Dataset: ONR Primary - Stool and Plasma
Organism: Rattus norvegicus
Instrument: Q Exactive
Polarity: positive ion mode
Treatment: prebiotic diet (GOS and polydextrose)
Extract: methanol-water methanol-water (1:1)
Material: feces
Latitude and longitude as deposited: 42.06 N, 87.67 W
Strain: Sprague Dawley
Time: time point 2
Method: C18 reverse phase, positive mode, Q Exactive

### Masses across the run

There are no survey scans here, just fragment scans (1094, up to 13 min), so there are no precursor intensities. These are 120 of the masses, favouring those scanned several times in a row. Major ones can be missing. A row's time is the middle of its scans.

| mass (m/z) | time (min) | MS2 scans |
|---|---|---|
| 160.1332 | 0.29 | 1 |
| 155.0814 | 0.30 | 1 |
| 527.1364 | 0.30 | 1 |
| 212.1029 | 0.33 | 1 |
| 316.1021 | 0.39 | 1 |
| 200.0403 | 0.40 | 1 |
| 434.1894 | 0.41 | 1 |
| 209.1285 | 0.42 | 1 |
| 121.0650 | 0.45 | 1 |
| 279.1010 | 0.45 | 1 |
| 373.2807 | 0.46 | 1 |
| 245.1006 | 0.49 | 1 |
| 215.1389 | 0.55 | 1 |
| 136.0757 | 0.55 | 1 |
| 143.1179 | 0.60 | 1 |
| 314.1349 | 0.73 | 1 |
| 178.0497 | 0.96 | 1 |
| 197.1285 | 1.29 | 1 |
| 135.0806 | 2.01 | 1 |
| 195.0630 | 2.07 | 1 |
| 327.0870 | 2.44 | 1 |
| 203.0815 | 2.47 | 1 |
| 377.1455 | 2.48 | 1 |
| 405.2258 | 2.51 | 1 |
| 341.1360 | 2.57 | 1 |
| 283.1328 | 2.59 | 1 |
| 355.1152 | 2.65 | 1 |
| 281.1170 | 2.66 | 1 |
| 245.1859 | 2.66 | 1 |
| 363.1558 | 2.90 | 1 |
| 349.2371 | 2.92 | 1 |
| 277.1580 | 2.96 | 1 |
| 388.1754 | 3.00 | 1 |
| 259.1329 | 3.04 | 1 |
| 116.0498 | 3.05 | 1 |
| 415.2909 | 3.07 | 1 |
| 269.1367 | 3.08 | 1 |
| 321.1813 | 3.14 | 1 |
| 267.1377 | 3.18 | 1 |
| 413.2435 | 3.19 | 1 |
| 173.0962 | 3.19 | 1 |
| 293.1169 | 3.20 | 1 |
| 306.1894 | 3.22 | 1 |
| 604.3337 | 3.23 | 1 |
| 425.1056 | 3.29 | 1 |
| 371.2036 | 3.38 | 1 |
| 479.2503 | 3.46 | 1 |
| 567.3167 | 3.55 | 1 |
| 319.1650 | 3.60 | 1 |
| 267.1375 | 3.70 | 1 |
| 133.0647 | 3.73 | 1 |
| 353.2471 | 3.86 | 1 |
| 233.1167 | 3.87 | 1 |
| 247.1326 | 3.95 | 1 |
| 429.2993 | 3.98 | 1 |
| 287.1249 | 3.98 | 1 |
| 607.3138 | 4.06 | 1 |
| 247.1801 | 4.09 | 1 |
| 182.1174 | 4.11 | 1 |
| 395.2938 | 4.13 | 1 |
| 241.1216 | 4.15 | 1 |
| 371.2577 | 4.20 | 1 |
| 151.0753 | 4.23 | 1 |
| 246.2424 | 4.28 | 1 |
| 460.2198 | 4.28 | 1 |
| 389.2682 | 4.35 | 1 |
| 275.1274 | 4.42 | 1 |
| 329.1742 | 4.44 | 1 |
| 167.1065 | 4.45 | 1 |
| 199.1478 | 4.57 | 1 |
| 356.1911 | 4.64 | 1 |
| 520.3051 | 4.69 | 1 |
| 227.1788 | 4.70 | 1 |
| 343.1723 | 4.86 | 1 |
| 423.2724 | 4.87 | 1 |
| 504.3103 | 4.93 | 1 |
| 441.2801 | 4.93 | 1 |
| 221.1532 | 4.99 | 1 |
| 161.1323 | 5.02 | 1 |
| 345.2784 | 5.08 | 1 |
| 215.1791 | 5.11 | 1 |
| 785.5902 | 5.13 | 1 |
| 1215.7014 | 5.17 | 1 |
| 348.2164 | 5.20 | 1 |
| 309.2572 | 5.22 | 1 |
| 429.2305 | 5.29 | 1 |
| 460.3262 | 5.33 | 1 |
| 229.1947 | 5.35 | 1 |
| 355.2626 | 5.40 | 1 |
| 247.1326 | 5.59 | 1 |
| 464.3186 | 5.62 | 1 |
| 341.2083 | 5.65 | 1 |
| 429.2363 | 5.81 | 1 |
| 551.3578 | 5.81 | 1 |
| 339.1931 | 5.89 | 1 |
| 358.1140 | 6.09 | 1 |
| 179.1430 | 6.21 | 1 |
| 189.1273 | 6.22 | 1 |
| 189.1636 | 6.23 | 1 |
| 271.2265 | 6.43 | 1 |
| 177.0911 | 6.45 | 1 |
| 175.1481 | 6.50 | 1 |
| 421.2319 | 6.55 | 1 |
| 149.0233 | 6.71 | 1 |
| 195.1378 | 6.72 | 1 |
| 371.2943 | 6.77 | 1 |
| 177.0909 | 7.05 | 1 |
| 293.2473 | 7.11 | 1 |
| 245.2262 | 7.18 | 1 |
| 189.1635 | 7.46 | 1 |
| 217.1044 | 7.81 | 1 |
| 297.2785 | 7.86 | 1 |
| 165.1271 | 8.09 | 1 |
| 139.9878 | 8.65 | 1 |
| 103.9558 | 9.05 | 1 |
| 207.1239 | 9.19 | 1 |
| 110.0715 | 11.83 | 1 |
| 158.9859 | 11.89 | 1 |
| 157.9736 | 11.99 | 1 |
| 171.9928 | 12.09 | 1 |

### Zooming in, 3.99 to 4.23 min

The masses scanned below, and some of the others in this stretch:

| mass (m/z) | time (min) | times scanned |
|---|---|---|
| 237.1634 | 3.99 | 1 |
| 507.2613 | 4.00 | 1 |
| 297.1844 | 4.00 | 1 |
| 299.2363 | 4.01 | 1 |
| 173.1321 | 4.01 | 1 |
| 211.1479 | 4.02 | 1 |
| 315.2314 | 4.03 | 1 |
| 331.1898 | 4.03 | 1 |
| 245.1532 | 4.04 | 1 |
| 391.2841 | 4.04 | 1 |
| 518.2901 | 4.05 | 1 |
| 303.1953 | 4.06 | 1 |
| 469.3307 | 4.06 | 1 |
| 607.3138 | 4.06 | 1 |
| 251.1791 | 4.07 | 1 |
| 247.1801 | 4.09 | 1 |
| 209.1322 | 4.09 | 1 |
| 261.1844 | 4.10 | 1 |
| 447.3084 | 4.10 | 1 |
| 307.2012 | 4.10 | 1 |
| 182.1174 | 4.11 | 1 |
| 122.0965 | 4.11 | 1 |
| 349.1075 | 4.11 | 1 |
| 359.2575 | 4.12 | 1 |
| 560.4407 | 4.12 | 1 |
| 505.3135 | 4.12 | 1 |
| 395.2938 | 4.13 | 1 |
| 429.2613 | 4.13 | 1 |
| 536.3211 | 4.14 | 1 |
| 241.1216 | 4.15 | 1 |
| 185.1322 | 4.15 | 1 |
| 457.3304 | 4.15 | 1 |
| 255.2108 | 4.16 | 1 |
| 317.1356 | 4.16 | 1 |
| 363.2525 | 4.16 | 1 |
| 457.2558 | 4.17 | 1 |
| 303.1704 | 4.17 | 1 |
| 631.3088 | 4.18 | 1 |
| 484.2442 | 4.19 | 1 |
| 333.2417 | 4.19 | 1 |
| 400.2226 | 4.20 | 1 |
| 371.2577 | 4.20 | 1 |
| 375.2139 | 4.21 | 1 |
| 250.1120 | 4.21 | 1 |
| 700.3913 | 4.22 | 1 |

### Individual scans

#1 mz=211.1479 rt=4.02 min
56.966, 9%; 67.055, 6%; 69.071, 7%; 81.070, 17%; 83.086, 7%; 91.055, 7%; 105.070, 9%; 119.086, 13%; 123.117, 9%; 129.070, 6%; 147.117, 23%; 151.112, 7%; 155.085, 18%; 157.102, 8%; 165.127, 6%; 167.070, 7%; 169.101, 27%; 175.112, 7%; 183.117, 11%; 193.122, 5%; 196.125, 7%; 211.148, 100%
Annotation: The ion is C16H19+.
Peak formulas, by exact mass: 211.148 precursor | 196.125 C15H16+• | 183.117 C14H15+ (loss of C2H4) | 169.101 C13H13+ (loss of C3H6) | 157.102 C12H13+ (loss of C4H6) | 155.085 C12H11+ (loss of C4H8) | 147.117 C11H15+ (loss of C5H4) | 129.070 C10H9+ (loss of C6H10) | 123.117 C9H15+ (loss of C7H4) | 119.086 C9H11+ (loss of C7H8) | 105.070 C8H9+ | 91.055 C7H7+ | 83.086 C6H11+ | 81.070 C6H9+ | 69.071 C5H9+ | 67.055 C5H7+

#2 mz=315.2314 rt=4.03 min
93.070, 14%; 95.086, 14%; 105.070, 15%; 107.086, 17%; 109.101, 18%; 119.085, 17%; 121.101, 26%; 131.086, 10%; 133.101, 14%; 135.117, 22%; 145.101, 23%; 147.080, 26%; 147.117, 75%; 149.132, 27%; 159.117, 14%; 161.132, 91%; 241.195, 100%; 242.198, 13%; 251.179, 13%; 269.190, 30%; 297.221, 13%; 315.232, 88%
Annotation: The ion is C21H31O2+.
Peak formulas, by exact mass: 315.232 precursor | 297.221 C21H29O+ (loss of H2O) | 269.190 C19H25O+ (loss of C2H6O) | 251.179 C19H23+ | 241.195 C18H25+ (loss of C3H6O2) | 161.132 C12H17+ | 159.117 C12H15+ | 149.132 C11H17+ | 147.117 C11H15+ | 147.080 C10H11O+ | 145.101 C11H13+ | 135.117 C10H15+ | 133.101 C10H13+ | 131.086 C10H11+ | 121.101 C9H13+ | 119.085 C9H11+ | 109.101 C8H13+ | 107.086 C8H11+ | 105.070 C8H9+ | 95.086 C7H11+ | 93.070 C7H9+

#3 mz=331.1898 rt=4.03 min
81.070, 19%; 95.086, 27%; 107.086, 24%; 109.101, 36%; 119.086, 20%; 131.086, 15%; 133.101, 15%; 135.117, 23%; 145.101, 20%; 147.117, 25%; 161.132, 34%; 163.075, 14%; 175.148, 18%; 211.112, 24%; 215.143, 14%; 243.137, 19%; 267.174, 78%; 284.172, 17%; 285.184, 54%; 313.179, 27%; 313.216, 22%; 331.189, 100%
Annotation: The ion is C20H27O4+.
Peak formulas, by exact mass: 331.189 precursor | 313.179 C20H25O3+ (loss of H2O) | 285.184 C19H25O2+ (loss of CH2O2) | 267.174 C19H23O+ (loss of CH2O2 + H2O) | 243.137 C16H19O2+ (loss of C4H8O2) | 215.143 C15H19O+ | 211.112 C15H15O+ | 175.148 C13H19+ | 163.075 C10H11O2+ | 161.132 C12H17+ | 147.117 C11H15+ | 145.101 C11H13+ | 135.117 C10H15+ | 133.101 C10H13+ | 131.086 C10H11+ | 119.086 C9H11+ | 109.101 C8H13+ | 107.086 C8H11+ | 95.086 C7H11+ | 81.070 C6H9+

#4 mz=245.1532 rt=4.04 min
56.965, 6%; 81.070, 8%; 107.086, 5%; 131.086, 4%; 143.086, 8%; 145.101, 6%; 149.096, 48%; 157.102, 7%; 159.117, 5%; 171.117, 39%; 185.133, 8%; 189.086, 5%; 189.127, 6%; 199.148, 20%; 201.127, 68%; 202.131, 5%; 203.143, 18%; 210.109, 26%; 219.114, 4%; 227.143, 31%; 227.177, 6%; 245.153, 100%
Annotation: The ion is C16H21O2+.
Peak formulas, by exact mass: 245.153 precursor | 227.143 C16H19O+ (loss of H2O) | 203.143 C14H19O+ (loss of C2H2O) | 201.127 C14H17O+ (loss of C2H4O) | 199.148 C15H19+ (loss of CH2O2) | 189.127 C13H17O+ (loss of C3H4O) | 185.133 C14H17+ (loss of C2H4O2) | 171.117 C13H15+ (loss of C3H6O2) | 159.117 C12H15+ (loss of C4H6O2) | 157.102 C12H13+ (loss of C4H8O2) | 149.096 C10H13O+ (loss of C6H8O) | 145.101 C11H13+ | 143.086 C11H11+ | 131.086 C10H11+ | 107.086 C8H11+ | 81.070 C6H9+

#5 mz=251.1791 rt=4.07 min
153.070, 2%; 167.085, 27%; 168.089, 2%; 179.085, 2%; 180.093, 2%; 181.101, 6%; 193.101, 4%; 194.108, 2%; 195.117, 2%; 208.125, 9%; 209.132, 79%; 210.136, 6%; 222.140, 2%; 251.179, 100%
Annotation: The ion is C19H23+.
Peak formulas, by exact mass: 251.179 precursor | 209.132 C16H17+ (loss of C3H6) | 208.125 C16H16+• | 193.101 C15H13+ (loss of C4H10) | 181.101 C14H13+ (loss of C5H10) | 167.085 C13H11+ (loss of C6H12)

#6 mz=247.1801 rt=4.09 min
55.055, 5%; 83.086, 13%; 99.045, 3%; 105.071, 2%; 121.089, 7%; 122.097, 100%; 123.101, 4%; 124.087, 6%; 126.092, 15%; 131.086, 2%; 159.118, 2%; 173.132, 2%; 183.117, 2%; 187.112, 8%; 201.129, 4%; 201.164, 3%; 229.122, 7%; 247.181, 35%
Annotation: The ion is C15H23N2O+.
Peak formulas, by exact mass: 247.181 precursor | 187.112 C13H15O+ (loss of C2H8N2) | 126.092 C7H12NO+ | 122.097 C8H12N+ | 83.086 C6H11+ | 55.055 C4H7+

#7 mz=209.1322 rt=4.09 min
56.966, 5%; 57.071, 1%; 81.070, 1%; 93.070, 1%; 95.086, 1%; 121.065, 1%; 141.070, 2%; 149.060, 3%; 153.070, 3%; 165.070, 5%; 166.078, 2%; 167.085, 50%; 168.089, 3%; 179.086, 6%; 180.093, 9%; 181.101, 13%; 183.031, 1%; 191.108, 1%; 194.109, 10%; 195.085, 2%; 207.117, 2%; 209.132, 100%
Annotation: The ion is C16H17+.
Peak formulas, by exact mass: 209.132 precursor | 194.109 C15H14+• | 181.101 C14H13+ (loss of C2H4) | 180.093 C14H12+• | 179.086 C14H11+ (loss of C2H6) | 167.085 C13H11+ (loss of C3H6) | 165.070 C13H9+ (loss of C3H8) | 153.070 C12H9+ (loss of C4H8) | 141.070 C11H9+ (loss of C5H8)

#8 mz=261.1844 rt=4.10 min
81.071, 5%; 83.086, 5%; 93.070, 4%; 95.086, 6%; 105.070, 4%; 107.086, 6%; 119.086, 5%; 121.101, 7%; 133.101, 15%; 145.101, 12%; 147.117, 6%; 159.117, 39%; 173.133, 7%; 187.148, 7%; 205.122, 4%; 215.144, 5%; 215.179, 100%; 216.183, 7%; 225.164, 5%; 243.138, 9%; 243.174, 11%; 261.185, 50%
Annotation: Ion C17H25O2+, likely [M+H]+ of C17H24O2; structure open.
Peak formulas, by exact mass: 261.185 precursor | 243.174 C17H23O+ (loss of H2O) | 225.164 C17H21+ (loss of 2 H2O) | 215.179 C16H23+ (loss of CH2O2) | 215.144 C15H19O+ (loss of C2H6O) | 205.122 C13H17O2+ (loss of C4H8) | 187.148 C14H19+ (loss of C3H6O2) | 173.133 C13H17+ (loss of C4H8O2) | 159.117 C12H15+ | 147.117 C11H15+ | 145.101 C11H13+ | 133.101 C10H13+ | 121.101 C9H13+ | 119.086 C9H11+ | 107.086 C8H11+ | 105.070 C8H9+ | 95.086 C7H11+ | 83.086 C6H11+ | 81.071 C6H9+

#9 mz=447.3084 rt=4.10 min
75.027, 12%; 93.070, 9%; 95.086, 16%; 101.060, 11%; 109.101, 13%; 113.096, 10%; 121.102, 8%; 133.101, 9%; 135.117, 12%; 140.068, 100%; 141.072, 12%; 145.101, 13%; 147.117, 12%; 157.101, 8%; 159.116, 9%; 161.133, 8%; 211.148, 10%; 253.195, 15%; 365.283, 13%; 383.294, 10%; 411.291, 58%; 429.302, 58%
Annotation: The ion is C27H43O5+.
Peak formulas, by exact mass: 429.302 C27H41O4+ (loss of H2O) | 411.291 C27H39O3+ (loss of 2 H2O) | 383.294 C26H39O2+ (loss of CH2O2 + H2O) | 365.283 C26H37O+ | 253.195 C19H25+ | 211.148 C16H19+ | 161.133 C12H17+ | 159.116 C12H15+ | 157.101 C12H13+ | 147.117 C11H15+ | 145.101 C11H13+ | 135.117 C10H15+ | 133.101 C10H13+ | 121.102 C9H13+ | 113.096 C7H13O+ | 109.101 C8H13+ | 101.060 C5H9O2+ | 95.086 C7H11+ | 93.070 C7H9+

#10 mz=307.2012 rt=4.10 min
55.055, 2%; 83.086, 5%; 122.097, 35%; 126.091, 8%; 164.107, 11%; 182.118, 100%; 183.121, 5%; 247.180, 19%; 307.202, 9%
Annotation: Ion formula probably C17H27N2O3+.
Peak formulas, by exact mass: 307.202 precursor | 247.180 C15H23N2O+ (loss of C2H4O2) | 182.118 C10H16NO2+ | 164.107 C10H14NO+ | 126.091 C7H12NO+ | 122.097 C8H12N+ | 83.086 C6H11+

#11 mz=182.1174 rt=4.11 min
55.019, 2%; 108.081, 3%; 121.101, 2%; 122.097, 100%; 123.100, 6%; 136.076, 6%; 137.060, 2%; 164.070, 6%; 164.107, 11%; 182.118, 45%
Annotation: The ion is C10H16NO2+.
Peak formulas, by exact mass: 182.118 precursor | 164.107 C10H14NO+ (loss of H2O) | 136.076 C8H10NO+ (loss of C2H6O) | 122.097 C8H12N+ (loss of C2H4O2)

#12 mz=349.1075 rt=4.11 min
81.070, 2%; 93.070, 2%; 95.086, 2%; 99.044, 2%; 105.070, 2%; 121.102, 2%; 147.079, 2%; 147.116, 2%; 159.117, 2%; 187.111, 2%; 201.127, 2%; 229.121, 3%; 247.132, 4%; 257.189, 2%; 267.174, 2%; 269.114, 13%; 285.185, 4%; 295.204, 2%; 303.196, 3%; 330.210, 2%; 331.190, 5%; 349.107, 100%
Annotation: Ion C16H22NaO5S+, likely [M+Na]+ of C16H22O5S; structure open.
Peak formulas, by exact mass: 349.107 precursor | 269.114 C15H18NaO3+ (loss of CH4O2S) | 247.132 C15H19O3+ | 229.121 C13H18NaO2+ | 201.127 C14H17O+ | 187.111 C13H15O+ | 159.117 C12H15+ | 147.116 C11H15+ | 121.102 C9H13+ | 105.070 C8H9+ | 99.044 C5H7O2+ | 95.086 C7H11+ | 93.070 C7H9+ | 81.070 C6H9+

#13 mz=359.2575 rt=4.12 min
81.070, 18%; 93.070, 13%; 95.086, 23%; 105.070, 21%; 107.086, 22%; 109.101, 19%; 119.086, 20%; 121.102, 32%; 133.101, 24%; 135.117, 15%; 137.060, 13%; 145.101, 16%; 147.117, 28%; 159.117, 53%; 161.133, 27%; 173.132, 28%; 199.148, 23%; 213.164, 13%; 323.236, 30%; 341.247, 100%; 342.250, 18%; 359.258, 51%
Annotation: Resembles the [M+H-2H2O]+ spectrum of Muricholic acid (CC(CCC(=O)O)C1CCC2C3C(O)C(O)C4CC(O)CCC4(C)C3CCC12C, m/z 373.2737); the precursor differs by -CH2. (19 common, 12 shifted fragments) Ion formula C23H35O3+. The scaffold is a hypothesis.
Peak formulas, by exact mass: 359.258 precursor | 341.247 C23H33O2+ (loss of H2O) | 323.236 C23H31O+ (loss of 2 H2O) | 213.164 C16H21+ | 199.148 C15H19+ | 173.132 C13H17+ | 161.133 C12H17+ | 159.117 C12H15+ | 147.117 C11H15+ | 145.101 C11H13+ | 135.117 C10H15+ | 133.101 C10H13+ | 121.102 C9H13+ | 119.086 C9H11+ | 109.101 C8H13+ | 107.086 C8H11+ | 105.070 C8H9+ | 95.086 C7H11+ | 93.070 C7H9+ | 81.070 C6H9+

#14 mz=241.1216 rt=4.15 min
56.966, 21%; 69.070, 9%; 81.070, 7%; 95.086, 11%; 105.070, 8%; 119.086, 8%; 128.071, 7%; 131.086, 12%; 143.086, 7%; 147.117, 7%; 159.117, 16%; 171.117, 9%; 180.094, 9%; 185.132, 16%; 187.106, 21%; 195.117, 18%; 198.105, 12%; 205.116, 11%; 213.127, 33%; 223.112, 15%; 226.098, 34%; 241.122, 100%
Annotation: Ion formula probably C16H17O2+. A better scan would help confirm this.
Peak formulas, by exact mass: 241.122 precursor | 223.112 C16H15O+ (loss of H2O) | 213.127 C15H17O+ (loss of CO) | 198.105 C14H14O+• | 195.117 C15H15+ (loss of CH2O2) | 185.132 C14H17+ (loss of C2O2) | 180.094 C14H12+• | 171.117 C13H15+ (loss of C3H2O2) | 159.117 C12H15+ (loss of C4H2O2) | 143.086 C11H11+ (loss of C5H6O2) | 131.086 C10H11+ | 119.086 C9H11+ | 105.070 C8H9+ | 95.086 C7H11+ | 81.070 C6H9+ | 69.070 C5H9+

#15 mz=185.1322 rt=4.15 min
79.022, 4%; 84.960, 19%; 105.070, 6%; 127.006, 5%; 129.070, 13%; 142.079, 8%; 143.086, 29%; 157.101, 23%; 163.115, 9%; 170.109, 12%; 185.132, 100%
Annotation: The ion is C14H17+.
Peak formulas, by exact mass: 185.132 precursor | 170.109 C13H14+• | 157.101 C12H13+ (loss of C2H4) | 143.086 C11H11+ (loss of C3H6) | 142.079 C11H10+• | 129.070 C10H9+ (loss of C4H8) | 105.070 C8H9+ (loss of C6H8)

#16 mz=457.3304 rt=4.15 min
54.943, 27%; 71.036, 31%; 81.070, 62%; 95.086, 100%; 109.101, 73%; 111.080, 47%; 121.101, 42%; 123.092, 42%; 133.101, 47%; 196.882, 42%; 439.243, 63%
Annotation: Ion formula probably C29H45O4+.
Peak formulas, by exact mass: 133.101 C10H13+ | 121.101 C9H13+ | 111.080 C7H11O+ | 109.101 C8H13+ | 95.086 C7H11+ | 81.070 C6H9+
Chance of each structure for C29H44O4 [M+H]+: COC1C2=CC(=O)CCC2(C)C2CCC3(C)C(=C2C1O)C(O)CC3C(C)C=CC(C)C(C)C (0.11) | Eringiacetal A, CC(C)C(C)C=CC(C)C1CCC2=C3C4(C)OC56CC(O)CCC5(C)C3(CCC21C)OC4O6 (0.05) | none of these (0.84)

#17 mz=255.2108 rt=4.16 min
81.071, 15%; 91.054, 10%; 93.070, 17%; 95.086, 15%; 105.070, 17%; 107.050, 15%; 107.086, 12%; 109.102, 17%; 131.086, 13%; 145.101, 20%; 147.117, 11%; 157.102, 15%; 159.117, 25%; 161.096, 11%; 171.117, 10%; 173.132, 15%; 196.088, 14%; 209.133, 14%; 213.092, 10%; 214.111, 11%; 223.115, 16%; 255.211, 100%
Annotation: The ion is C19H27+.
Peak formulas, by exact mass: 255.211 precursor | 173.132 C13H17+ (loss of C6H10) | 171.117 C13H15+ (loss of C6H12) | 159.117 C12H15+ (loss of C7H12) | 157.102 C12H13+ (loss of C7H14) | 147.117 C11H15+ | 145.101 C11H13+ | 131.086 C10H11+ | 109.102 C8H13+ | 107.086 C8H11+ | 105.070 C8H9+ | 95.086 C7H11+ | 93.070 C7H9+ | 91.054 C7H7+ | 81.071 C6H9+

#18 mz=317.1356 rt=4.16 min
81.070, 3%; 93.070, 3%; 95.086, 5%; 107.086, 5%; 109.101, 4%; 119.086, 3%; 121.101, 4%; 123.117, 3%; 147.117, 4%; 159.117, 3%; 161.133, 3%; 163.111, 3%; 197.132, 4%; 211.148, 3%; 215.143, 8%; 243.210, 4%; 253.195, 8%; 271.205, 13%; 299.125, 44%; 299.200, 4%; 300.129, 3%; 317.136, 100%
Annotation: Ion C16H22NaO5+, likely [M+Na]+ of C16H22O5; structure open.
Peak formulas, by exact mass: 317.136 precursor | 299.125 C16H20NaO4+ (loss of H2O) | 215.143 C15H19O+ | 197.132 C15H17+ | 163.111 C11H15O+ | 161.133 C12H17+ | 159.117 C12H15+ | 147.117 C11H15+ | 123.117 C9H15+ | 121.101 C9H13+ | 119.086 C9H11+ | 109.101 C8H13+ | 107.086 C8H11+ | 95.086 C7H11+ | 93.070 C7H9+ | 81.070 C6H9+

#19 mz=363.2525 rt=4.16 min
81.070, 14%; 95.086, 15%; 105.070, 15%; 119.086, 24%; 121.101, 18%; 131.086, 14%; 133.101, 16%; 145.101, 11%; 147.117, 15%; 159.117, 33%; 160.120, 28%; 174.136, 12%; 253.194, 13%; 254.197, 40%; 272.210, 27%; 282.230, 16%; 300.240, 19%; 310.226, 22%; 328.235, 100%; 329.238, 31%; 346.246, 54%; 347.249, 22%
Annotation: Ion formula probably C22H35O4+. Much of the strong signal is not assigned to this ion.

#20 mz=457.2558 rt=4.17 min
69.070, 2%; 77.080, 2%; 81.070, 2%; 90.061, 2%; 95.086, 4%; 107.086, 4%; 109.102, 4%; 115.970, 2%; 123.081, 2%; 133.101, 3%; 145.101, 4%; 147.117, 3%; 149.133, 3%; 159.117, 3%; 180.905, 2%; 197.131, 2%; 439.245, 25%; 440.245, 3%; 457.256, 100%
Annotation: Ion C25H38NaO6+, likely [M+Na]+ of C25H38O6; structure open.
Peak formulas, by exact mass: 457.256 precursor | 439.245 C25H36NaO5+ (loss of H2O) | 159.117 C12H15+ | 149.133 C11H17+ | 147.117 C11H15+ | 145.101 C11H13+ | 133.101 C10H13+ | 123.081 C8H11O+ | 109.102 C8H13+ | 107.086 C8H11+ | 95.086 C7H11+ | 81.070 C6H9+ | 69.070 C5H9+

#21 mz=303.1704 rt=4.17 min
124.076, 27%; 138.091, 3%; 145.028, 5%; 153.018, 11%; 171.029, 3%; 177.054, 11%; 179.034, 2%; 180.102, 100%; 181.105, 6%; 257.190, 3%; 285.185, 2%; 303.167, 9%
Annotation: Ion formula probably C17H23N2O3+. May be an in-source fragment.
Peak formulas, by exact mass: 303.167 precursor | 180.102 C10H14NO2+ | 177.054 C10H9O3+ | 145.028 C9H5O2+ | 124.076 C7H10NO+

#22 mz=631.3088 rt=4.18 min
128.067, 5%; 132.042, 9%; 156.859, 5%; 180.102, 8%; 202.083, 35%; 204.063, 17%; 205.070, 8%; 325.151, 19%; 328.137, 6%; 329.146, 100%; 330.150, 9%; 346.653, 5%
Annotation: Ion formula probably C33H44N4NaO7+.
Peak formulas, by exact mass: 328.137 C13H23NNaO7+ | 325.151 C14H21N4O5+ | 205.070 C7H10N4NaO2+ | 204.063 C9H11NNaO3+ | 180.102 C10H14NO2+ | 132.042 C6H7NNaO+
Chance of each structure for C33H44N4O7 [M+Na]+: CCC1=C(C)C(Cc2[nH]c(Cc3[nH]c(CC4NC(=O)C(C)=C4CCO)c(C)c3CCC(=O)O)c(CCC(=O)O)c2C)NC1=O (0.25) | none of these (0.75)

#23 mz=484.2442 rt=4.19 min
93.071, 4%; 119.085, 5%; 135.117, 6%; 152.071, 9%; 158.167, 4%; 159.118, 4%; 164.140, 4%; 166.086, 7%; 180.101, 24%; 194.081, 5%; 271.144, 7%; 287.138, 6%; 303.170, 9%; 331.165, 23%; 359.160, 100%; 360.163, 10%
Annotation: Ion C26H34N3O6+, likely [M+H]+ of C26H33N3O6; structure open. Class: Tetrapyrroles and derivatives.
Peak formulas, by exact mass: 359.160 C19H23N2O5+ | 331.165 C18H23N2O4+ | 303.170 C17H23N2O3+ | 287.138 C16H19N2O3+ | 271.144 C16H19N2O2+ | 194.081 C10H12NO3+ | 180.101 C10H14NO2+ | 166.086 C9H12NO2+ | 164.140 C6H18N3O2+ | 159.118 C12H15+ | 152.071 C8H10NO2+ | 135.117 C10H15+ | 119.085 C9H11+ | 93.071 C7H9+

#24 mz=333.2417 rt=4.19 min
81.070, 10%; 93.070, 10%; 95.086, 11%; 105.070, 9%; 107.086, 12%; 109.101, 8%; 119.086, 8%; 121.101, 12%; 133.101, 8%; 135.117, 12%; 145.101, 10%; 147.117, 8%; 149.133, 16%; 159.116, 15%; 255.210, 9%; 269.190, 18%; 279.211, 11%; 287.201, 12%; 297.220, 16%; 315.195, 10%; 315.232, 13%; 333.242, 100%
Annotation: Ion C21H33O3+, likely [M+H]+ of C21H32O3; structure open.
Peak formulas, by exact mass: 333.242 precursor | 315.232 C21H31O2+ (loss of H2O) | 297.220 C21H29O+ (loss of 2 H2O) | 287.201 C19H27O2+ (loss of C2H6O) | 279.211 C21H27+ (loss of 3 H2O) | 269.190 C19H25O+ | 159.116 C12H15+ | 149.133 C11H17+ | 147.117 C11H15+ | 145.101 C11H13+ | 135.117 C10H15+ | 133.101 C10H13+ | 121.101 C9H13+ | 119.086 C9H11+ | 109.101 C8H13+ | 107.086 C8H11+ | 105.070 C8H9+ | 95.086 C7H11+ | 93.070 C7H9+ | 81.070 C6H9+
Chance of each structure for C21H32O3 [M+H]+: Alfaxalone, CC(=O)C1CCC2C3CCC4CC(O)CCC4(C)C3C(=O)CC12C (0.26) | CC(=O)C1=CC(O)C2C3CCC4CC(O)CCC4(C)C3CCC12C (0.10) | CC(=O)C12OC1CC1C3CCC4CC(O)CCC4(C)C3CCC12C (0.07) | 5beta-dihydrodeoxycorticosterone, CC12CCC(=O)CC1CCC1C2CCC2(C)C(C(=O)CO)CCC12 (0.05) | none of these (0.52)

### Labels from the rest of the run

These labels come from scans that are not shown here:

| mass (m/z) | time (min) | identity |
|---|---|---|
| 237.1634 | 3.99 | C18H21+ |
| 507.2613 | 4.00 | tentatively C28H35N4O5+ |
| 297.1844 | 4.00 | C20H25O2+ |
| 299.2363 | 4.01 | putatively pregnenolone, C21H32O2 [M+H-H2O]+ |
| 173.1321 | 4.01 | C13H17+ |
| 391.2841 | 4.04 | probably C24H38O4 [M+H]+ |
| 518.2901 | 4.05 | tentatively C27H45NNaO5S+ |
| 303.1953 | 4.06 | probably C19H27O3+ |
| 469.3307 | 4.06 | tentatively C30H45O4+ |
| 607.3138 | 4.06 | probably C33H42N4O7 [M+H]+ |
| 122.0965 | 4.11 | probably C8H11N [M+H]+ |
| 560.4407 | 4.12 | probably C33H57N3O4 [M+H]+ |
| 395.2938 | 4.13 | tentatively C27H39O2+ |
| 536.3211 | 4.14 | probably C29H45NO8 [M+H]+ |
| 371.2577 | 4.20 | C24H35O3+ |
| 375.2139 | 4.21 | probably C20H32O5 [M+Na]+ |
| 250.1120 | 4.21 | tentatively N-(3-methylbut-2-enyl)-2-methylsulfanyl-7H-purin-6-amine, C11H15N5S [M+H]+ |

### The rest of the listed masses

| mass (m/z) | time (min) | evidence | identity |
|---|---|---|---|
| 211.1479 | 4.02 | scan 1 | C16H19+ |
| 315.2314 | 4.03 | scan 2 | C21H31O2+ |
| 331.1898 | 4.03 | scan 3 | C20H27O4+ |
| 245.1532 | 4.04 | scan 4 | C16H21O2+ |
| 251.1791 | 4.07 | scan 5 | C19H23+ |
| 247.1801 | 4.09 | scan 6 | C15H23N2O+ |
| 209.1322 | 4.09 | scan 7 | C16H17+ |
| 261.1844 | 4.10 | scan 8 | probably C17H24O2 [M+H]+ |
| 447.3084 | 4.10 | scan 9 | C27H43O5+ |
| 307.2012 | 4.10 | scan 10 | tentatively C17H27N2O3+ |
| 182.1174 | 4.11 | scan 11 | C10H16NO2+ |
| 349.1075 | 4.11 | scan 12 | probably C16H22O5S [M+Na]+ |
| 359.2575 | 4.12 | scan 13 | C23H35O3+ |
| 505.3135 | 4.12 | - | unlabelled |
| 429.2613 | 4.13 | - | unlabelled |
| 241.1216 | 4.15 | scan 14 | tentatively C16H17O2+ |
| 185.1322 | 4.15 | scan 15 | C14H17+ |
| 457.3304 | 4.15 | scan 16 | tentatively C29H45O4+ |
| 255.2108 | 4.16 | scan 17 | C19H27+ |
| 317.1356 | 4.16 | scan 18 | probably C16H22O5 [M+Na]+ |
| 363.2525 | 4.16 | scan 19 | tentatively C22H35O4+ (the spectrum may be mixed) |
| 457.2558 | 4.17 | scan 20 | probably C25H38O6 [M+Na]+ |
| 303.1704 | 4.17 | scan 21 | tentatively C17H23N2O3+ |
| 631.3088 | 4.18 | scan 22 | tentatively C33H44N4NaO7+ |
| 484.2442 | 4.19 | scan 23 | probably C26H33N3O6 [M+H]+ |
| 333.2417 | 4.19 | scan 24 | probably C21H32O3 [M+H]+ |
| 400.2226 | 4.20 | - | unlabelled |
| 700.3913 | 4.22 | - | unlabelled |